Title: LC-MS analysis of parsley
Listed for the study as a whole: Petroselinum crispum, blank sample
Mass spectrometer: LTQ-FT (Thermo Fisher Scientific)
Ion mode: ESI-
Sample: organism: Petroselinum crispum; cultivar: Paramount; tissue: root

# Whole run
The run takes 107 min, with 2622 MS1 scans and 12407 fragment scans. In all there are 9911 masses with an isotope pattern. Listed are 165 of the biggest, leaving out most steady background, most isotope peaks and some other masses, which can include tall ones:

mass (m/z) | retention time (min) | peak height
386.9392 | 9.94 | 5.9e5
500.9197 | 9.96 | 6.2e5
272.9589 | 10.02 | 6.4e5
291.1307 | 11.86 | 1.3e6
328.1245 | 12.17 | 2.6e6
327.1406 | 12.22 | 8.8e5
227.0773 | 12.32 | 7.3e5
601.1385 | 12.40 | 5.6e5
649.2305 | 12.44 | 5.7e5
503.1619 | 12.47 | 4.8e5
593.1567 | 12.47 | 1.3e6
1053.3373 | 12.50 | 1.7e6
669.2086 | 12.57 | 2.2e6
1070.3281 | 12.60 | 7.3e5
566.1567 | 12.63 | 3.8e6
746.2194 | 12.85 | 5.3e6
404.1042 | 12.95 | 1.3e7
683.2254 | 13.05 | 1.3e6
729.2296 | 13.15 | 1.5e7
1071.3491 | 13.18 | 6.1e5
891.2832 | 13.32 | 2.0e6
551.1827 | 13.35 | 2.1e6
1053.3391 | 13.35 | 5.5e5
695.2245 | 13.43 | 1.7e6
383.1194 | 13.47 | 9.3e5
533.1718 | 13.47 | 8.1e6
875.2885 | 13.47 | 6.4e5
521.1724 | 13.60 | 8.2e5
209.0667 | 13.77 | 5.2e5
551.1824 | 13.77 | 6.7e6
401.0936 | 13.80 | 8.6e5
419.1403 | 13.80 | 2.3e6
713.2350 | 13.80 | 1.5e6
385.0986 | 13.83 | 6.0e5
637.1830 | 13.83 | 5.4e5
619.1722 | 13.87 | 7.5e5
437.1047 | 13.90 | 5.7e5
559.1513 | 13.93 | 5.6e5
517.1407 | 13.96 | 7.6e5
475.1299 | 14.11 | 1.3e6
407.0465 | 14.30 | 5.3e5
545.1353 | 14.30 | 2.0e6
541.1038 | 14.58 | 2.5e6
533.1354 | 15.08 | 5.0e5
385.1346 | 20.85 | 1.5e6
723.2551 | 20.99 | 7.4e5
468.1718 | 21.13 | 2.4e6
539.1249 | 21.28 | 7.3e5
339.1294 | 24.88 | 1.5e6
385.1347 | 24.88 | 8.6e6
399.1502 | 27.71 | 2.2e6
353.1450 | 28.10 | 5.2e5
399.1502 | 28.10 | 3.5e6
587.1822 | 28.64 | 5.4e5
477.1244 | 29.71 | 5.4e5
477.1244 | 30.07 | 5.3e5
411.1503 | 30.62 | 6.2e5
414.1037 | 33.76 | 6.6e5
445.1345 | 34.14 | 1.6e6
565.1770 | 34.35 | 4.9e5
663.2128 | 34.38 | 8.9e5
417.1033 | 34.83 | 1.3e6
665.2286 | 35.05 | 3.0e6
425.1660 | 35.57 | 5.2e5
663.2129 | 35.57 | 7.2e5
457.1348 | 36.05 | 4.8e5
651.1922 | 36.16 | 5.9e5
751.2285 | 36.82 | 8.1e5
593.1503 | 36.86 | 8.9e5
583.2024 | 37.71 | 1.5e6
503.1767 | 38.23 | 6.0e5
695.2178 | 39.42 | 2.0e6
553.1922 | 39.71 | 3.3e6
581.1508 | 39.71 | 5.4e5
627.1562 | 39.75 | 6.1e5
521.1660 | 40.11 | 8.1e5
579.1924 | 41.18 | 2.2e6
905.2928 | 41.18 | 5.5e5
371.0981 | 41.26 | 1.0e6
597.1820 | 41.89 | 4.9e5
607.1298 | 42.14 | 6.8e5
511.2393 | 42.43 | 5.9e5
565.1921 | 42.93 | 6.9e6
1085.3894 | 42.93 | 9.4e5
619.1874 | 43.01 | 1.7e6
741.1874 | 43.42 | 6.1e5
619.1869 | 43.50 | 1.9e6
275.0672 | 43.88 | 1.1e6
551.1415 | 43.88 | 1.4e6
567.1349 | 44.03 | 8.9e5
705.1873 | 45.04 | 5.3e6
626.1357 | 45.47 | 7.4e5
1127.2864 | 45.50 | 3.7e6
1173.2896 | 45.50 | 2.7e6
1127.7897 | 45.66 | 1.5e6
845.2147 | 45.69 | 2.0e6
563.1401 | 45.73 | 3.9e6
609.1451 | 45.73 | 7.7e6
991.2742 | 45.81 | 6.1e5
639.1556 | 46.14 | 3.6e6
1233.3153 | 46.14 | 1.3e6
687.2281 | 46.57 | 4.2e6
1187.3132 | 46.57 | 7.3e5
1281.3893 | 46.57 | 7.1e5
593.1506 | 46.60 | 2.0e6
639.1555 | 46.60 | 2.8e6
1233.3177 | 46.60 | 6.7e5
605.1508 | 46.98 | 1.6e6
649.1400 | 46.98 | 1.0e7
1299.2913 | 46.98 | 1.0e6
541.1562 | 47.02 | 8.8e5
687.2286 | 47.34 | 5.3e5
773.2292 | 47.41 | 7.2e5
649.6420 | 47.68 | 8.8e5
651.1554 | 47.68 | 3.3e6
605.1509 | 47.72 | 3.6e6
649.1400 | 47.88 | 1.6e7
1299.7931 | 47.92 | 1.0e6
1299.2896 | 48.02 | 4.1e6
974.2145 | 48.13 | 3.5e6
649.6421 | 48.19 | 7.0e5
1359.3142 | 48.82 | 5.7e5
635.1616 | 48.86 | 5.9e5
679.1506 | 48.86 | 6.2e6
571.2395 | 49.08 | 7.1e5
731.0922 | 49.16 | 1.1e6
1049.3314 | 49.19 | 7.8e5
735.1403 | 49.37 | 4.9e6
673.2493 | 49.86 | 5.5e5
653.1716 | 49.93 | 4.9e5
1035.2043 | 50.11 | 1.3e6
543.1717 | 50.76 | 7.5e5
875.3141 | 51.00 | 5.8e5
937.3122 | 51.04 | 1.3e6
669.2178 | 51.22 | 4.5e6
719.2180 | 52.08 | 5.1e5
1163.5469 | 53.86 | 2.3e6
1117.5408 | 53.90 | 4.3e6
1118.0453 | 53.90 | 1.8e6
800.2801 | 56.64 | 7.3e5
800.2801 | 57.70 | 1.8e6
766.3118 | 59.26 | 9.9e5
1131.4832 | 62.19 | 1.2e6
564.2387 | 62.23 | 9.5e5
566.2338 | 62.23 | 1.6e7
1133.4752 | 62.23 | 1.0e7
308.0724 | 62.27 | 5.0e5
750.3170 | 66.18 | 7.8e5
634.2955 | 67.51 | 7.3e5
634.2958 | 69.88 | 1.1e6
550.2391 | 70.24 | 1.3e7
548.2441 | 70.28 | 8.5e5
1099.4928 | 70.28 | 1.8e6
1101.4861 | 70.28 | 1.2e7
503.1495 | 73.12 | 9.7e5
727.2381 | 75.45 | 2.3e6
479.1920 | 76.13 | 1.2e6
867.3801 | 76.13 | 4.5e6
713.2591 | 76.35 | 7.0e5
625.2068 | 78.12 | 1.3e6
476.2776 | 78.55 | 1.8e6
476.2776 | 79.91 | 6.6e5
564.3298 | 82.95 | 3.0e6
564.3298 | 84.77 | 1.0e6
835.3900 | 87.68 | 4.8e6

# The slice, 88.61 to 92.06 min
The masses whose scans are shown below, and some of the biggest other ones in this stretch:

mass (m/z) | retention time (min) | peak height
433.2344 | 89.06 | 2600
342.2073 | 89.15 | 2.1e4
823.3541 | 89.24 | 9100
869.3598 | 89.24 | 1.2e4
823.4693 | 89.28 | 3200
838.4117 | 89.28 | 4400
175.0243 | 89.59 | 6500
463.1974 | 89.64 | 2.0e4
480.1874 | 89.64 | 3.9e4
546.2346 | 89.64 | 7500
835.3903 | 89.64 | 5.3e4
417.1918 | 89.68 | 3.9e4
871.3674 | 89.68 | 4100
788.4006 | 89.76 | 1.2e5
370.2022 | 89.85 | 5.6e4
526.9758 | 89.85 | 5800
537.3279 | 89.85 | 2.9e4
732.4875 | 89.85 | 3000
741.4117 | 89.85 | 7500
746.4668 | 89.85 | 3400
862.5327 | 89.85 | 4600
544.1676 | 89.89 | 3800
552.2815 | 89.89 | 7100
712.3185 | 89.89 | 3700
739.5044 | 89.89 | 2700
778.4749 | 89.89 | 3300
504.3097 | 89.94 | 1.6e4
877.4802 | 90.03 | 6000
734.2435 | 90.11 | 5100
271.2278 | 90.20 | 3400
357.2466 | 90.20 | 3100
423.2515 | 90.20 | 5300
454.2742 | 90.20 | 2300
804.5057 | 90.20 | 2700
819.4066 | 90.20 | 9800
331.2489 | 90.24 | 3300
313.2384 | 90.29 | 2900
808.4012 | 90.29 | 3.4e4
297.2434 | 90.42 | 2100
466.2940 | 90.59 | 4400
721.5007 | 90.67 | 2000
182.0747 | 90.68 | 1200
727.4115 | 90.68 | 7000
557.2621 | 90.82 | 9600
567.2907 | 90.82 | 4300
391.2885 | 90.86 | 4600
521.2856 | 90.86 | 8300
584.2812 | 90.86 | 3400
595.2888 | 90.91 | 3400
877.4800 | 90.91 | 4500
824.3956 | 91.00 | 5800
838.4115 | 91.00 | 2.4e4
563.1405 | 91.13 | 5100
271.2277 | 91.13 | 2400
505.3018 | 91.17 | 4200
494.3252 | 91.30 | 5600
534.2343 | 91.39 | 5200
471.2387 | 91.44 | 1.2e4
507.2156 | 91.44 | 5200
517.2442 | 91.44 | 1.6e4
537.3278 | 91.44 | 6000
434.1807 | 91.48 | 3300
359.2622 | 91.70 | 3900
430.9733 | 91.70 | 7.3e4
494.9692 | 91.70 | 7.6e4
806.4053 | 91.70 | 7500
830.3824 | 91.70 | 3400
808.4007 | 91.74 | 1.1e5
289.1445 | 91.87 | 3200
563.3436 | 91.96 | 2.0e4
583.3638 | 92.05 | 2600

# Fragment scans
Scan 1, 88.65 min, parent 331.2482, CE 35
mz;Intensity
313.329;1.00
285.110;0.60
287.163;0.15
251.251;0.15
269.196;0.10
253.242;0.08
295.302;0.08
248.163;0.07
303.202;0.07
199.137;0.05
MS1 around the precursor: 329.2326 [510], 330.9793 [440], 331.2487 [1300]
Best ion formula, uncertain: C18H35O5-. This ion alone may not settle the call. Some main peaks are unassigned, so the spectrum may be mixed.

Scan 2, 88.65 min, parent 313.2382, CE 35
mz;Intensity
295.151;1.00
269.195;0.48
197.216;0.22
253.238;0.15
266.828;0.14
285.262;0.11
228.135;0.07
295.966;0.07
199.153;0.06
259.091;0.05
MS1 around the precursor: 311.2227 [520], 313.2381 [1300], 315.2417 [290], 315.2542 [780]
Best ion formula, uncertain: C18H33O4-. Some main peaks are unassigned, so the spectrum may be mixed.

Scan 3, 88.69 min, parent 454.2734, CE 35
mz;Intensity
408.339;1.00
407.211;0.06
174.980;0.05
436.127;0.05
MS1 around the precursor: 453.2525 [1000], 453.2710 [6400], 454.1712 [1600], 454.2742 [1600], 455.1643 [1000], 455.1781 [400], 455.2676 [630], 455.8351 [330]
Best ion formula, uncertain: C26H36N3O4-. A better scan would help confirm this. Some main peaks are unassigned, so the spectrum may be mixed. The spectrum may be mixed.

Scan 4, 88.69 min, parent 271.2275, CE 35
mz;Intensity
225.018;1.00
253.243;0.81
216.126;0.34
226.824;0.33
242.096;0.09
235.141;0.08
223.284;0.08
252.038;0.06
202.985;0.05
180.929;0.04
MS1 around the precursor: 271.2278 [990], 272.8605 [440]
Best ion formula, uncertain: C16H31O3-. Some main peaks are unassigned, so the spectrum may be mixed.

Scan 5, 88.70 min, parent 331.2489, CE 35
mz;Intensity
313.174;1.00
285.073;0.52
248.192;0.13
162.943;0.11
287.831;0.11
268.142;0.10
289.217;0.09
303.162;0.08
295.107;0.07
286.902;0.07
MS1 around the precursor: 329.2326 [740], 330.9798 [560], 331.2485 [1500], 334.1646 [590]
Best ion formula, uncertain: C18H35O5-. This ion alone may not settle the call. Some main peaks are unassigned, so the spectrum may be mixed.

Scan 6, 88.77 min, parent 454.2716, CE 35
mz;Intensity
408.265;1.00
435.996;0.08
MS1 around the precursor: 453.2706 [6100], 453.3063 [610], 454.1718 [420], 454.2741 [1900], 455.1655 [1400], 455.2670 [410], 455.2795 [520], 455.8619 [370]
Best ion formula, uncertain: C26H36N3O4-. Estimated probability 0.71. Likely class: Steroids and steroid derivatives.
Annotated peaks: m/z 408.265 C25H34N3O2- loss of CH2O2

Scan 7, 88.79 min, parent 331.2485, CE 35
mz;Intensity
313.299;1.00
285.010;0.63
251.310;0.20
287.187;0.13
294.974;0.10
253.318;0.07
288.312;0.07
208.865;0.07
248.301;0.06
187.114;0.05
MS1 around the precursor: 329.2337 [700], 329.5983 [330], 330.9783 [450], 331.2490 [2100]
Best ion formula, uncertain: C18H35O5-. This ion alone may not settle the call. Some main peaks are unassigned, so the spectrum may be mixed.

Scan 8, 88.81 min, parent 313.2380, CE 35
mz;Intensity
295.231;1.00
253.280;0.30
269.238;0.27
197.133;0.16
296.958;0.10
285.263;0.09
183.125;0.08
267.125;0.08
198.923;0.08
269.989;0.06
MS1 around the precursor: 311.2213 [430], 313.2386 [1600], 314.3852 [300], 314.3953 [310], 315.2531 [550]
Best ion formula, uncertain: C18H33O4-.

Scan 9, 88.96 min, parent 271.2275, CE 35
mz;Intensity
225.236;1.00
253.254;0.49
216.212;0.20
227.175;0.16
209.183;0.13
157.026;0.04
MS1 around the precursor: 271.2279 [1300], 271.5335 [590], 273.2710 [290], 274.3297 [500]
Best ion formula, uncertain: C16H31O3-. Some main peaks are unassigned, so the spectrum may be mixed.

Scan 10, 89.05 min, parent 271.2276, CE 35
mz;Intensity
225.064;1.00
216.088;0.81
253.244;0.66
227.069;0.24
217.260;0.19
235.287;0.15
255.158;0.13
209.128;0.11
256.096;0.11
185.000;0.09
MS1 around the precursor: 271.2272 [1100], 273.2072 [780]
Best ion formula, uncertain: C16H31O3-. Some main peaks are unassigned, so the spectrum may be mixed.

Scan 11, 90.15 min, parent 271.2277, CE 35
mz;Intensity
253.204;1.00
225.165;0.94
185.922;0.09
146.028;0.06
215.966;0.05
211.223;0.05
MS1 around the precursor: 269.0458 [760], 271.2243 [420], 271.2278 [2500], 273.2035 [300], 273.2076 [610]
Best ion formula, uncertain: C16H31O3-. Some main peaks are unassigned, so the spectrum may be mixed.

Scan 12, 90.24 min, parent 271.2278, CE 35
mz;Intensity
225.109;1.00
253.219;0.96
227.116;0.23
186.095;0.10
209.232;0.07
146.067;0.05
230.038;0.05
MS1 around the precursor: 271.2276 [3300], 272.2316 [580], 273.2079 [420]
Best ion formula, uncertain: C16H31O3-. Some main peaks are unassigned, so the spectrum may be mixed.

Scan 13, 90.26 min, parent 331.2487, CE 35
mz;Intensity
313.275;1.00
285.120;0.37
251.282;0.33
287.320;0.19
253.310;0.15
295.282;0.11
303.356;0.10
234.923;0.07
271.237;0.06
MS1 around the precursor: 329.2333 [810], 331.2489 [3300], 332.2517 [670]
Best ion formula, uncertain: C18H35O5-. This ion alone may not settle the call. Some main peaks are unassigned, so the spectrum may be mixed.

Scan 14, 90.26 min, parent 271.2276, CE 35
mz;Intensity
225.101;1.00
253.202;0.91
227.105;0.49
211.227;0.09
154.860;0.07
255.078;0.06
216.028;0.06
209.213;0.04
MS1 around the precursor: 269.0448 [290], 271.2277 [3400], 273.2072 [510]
Best ion formula, uncertain: C16H31O3-. Some main peaks are unassigned, so the spectrum may be mixed.

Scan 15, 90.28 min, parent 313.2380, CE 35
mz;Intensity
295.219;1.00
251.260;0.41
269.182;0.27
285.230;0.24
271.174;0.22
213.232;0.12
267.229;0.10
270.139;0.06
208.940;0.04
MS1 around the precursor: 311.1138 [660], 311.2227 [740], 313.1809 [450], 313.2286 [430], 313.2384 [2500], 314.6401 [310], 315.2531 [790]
Best ion formula, uncertain: C18H33O4-. Some main peaks are unassigned, so the spectrum may be mixed.

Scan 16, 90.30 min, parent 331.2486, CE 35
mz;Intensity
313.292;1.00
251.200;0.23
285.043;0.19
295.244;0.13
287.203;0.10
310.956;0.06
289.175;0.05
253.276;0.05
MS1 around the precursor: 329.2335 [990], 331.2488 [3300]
Best ion formula, uncertain: C18H35O5-. This ion alone may not settle the call. Some main peaks are unassigned, so the spectrum may be mixed.

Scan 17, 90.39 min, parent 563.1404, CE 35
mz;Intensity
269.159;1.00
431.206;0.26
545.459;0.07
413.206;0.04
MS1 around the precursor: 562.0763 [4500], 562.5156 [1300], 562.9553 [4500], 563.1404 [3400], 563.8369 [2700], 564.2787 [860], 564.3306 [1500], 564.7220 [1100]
Best ion formula, uncertain: C26H27O14-. A better scan would help confirm this. The spectrum may be mixed.

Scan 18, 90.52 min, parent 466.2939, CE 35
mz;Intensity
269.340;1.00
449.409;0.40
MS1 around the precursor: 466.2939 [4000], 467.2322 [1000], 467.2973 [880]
Best ion formula, uncertain: C22H45NO7P-. A better scan would help confirm this. Some main peaks are unassigned, so the spectrum may be mixed.

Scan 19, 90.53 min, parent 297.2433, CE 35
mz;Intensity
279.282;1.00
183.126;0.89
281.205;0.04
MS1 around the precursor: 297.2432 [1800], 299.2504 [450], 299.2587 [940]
Best ion formula, uncertain: C18H33O3-. Some main peaks are unassigned, so the spectrum may be mixed.

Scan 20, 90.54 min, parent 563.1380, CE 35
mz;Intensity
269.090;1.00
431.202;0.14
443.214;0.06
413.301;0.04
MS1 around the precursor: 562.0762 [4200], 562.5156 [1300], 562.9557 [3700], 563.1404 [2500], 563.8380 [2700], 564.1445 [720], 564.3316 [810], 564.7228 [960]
Best ion formula, uncertain: C26H27O14-. A better scan would help confirm this. The spectrum may be mixed.

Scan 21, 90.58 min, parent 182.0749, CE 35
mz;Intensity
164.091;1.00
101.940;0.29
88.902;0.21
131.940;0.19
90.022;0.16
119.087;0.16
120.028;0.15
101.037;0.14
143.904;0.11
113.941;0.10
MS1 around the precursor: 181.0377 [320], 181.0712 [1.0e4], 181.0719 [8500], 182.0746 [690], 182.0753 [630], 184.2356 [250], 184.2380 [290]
Best ion formula, uncertain: C6H13O6-. What was isolated is the M+1 isotope of that ion.

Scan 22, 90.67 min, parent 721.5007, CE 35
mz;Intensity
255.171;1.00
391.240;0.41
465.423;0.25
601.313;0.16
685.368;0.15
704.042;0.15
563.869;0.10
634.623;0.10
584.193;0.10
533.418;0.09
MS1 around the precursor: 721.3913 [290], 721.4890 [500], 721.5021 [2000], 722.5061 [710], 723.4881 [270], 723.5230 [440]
Best ion formula, uncertain: C38H74O10P-. A better scan would help confirm this.

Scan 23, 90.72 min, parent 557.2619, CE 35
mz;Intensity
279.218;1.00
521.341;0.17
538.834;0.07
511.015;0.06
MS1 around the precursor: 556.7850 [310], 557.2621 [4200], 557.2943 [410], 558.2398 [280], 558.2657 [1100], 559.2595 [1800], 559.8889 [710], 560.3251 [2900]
Best ion formula, uncertain: C28H37N4O8-.

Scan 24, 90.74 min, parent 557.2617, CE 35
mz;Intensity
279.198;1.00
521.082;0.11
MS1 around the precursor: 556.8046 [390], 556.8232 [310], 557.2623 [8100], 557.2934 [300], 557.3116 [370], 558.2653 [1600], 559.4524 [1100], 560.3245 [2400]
Ranked ion formulas (unconfirmed): C28H37N4O8- 0.08.

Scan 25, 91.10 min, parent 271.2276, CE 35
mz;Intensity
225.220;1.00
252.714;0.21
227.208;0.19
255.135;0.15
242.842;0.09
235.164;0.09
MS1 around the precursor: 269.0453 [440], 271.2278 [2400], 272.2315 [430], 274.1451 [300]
Best ion formula, uncertain: C16H31O3-.

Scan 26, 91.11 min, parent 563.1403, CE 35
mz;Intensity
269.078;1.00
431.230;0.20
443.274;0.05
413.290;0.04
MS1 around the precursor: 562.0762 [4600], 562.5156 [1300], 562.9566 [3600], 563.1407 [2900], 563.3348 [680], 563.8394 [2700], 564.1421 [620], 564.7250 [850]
Best ion formula, uncertain: C26H27O14-. Some main peaks are unassigned, so the spectrum may be mixed. The spectrum may be mixed.

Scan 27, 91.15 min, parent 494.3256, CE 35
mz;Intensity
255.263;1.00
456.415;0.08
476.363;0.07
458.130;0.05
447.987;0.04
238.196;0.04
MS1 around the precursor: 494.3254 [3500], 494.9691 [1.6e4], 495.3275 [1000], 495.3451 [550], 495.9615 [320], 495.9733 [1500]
Best ion formula, uncertain: C24H49NO7P-. A better scan would help confirm this. Some main peaks are unassigned, so the spectrum may be mixed. The spectrum may be mixed.

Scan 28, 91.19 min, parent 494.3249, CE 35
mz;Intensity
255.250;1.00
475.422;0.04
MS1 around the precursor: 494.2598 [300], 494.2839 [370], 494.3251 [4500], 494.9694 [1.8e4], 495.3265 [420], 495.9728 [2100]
Best ion formula, uncertain: C24H49NO7P-. Some main peaks are unassigned, so the spectrum may be mixed. The spectrum may be mixed.

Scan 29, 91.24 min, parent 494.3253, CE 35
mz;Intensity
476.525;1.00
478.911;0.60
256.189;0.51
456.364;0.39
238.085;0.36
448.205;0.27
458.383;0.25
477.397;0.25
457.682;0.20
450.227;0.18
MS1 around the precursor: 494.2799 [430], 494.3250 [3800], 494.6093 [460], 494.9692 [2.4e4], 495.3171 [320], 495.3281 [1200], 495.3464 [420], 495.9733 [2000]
Best ion formula, uncertain: C24H49NO7P-. Some main peaks are unassigned, so the spectrum may be mixed. The spectrum may be mixed.

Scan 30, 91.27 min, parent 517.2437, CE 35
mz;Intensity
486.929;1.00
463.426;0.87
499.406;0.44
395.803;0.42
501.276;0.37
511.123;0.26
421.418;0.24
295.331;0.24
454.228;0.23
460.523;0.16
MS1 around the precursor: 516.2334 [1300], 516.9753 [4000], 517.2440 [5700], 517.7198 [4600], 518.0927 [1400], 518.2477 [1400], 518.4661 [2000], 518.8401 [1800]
Best ion formula, uncertain: C28H37O9-. This ion alone may not settle the call. Some main peaks are unassigned, so the spectrum may be mixed. The spectrum may be mixed.

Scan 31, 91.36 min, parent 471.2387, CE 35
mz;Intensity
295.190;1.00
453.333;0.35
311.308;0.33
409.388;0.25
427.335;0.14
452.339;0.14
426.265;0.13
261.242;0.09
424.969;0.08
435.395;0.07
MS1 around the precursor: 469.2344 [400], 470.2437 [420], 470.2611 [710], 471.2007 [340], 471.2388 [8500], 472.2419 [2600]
Appears at about the same time as scan 30, and together they fit one molecule, C27H36O7, as [M+HCOO]- there and [M-H]- here. That would make the ion C27H35O7-.

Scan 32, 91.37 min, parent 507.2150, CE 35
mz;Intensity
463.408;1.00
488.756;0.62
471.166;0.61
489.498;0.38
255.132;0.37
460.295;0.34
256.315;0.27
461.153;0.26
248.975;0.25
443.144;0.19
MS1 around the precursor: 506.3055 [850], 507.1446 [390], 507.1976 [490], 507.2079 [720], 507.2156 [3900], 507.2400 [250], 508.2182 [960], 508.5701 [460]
Comes out with scan 30, and together they fit one molecule, C27H36O7, as [M+HCOO]- there and [M+Cl]- here. That would make the ion C27H36ClO7-.

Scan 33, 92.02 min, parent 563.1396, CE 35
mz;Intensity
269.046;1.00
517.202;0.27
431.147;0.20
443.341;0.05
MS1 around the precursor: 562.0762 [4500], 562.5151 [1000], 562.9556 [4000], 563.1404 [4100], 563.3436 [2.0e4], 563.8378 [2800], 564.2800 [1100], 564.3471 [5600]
Ion C26H27O14-, likely [M-H]- of C26H28O14; structure open. Estimated probability 0.71. The spectrum may be mixed.
Annotated peaks: m/z 269.046 C15H9O5-
Chance of each structure for C26H28O14 [M-H]-: Apiin, O=c1cc(-c2ccc(O)cc2)oc2cc(OC3OC(CO)C(O)C(O)C3OC3OCC(O)(CO)C3O)cc(O)c12: 0.24; O=c1cc(-c2ccc(OC3OC(CO)C(OC4OC(CO)C(O)C4O)C(O)C3O)cc2)oc2cc(O)cc(O)c12: 0.03; something else: 0.73

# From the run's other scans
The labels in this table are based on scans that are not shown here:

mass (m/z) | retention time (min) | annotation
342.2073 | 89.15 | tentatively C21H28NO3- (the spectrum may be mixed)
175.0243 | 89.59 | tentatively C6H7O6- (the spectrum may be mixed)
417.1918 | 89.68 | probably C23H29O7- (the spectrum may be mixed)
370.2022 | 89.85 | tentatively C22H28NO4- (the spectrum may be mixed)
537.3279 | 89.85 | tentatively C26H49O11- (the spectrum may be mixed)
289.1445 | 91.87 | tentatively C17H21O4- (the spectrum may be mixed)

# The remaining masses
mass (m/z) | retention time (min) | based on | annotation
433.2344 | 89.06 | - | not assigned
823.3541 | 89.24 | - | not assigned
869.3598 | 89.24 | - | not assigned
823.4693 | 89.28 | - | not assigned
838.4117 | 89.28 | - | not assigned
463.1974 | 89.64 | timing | probably [M+HCOO]- of the molecule that gives 417.1918 (C23H30O7)
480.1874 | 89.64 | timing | probably [M+NO3]- of the molecule that gives 417.1918 (C23H30O7)
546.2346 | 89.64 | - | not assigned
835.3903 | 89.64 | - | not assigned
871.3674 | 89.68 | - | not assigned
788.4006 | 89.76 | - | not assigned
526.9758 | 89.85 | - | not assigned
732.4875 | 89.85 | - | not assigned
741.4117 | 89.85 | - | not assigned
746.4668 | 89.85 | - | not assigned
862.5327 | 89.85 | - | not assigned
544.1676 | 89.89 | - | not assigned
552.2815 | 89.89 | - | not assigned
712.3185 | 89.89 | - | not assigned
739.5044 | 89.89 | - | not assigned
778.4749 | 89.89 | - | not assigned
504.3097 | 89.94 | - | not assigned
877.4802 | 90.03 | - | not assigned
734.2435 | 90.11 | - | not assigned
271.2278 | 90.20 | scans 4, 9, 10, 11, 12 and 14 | tentatively C16H31O3- (the spectrum may be mixed)
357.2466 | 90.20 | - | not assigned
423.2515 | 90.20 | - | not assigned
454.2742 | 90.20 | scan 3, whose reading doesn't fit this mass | not assigned
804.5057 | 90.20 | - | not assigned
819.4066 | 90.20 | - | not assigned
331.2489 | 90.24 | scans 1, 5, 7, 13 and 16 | tentatively C18H35O5- (the spectrum may be mixed)
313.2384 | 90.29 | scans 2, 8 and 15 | tentatively C18H33O4- (the spectrum may be mixed)
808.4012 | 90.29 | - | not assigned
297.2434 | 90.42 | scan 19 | tentatively C18H33O3- (the spectrum may be mixed)
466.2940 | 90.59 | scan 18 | tentatively C22H45NO7P- (the spectrum may be mixed)
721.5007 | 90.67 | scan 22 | tentatively C38H74O10P-
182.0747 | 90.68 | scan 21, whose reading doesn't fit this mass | not assigned
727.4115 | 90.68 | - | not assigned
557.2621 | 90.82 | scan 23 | tentatively C28H37N4O8-
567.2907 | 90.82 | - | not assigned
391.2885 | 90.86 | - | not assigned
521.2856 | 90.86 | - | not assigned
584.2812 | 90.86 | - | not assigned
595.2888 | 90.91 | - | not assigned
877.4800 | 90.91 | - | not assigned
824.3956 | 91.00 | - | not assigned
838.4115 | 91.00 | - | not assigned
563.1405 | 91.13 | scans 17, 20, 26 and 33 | probably C26H28O14 [M-H]- (the spectrum may be mixed)
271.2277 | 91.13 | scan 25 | tentatively C16H31O3-
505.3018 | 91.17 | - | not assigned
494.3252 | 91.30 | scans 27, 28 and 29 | tentatively C24H49NO7P- (the spectrum may be mixed)
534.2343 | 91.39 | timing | probably [M+NO3]- of the molecule that gives 517.2442 (tentatively C27H36O7)
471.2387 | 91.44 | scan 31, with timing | probably [M-H]- of the molecule that gives 517.2442 (tentatively C27H36O7)
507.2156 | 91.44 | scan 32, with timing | probably [M+Cl]- of the molecule that gives 517.2442 (tentatively C27H36O7)
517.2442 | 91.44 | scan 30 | tentatively C28H37O9- (the spectrum may be mixed), which with 471.2387, 507.2156 and 534.2343 fits [M+HCOO]- of C27H36O7
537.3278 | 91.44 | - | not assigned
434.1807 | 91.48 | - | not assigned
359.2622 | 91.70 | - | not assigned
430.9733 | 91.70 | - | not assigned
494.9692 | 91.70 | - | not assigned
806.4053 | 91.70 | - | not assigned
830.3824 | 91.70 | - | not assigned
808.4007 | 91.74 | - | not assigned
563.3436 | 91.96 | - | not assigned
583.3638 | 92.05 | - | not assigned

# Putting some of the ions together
- At 89.68 min, 3 masses probably come from one molecule, C23H30O7: 417.1918 [M-H]-, 463.1974 [M+HCOO]- and 480.1874 [M+NO3]-.
- At 91.44 min, 4 masses probably come from one molecule, C27H36O7: 517.2442 [M+HCOO]-, 471.2387 [M-H]-, 507.2156 [M+Cl]- and 534.2343 [M+NO3]-.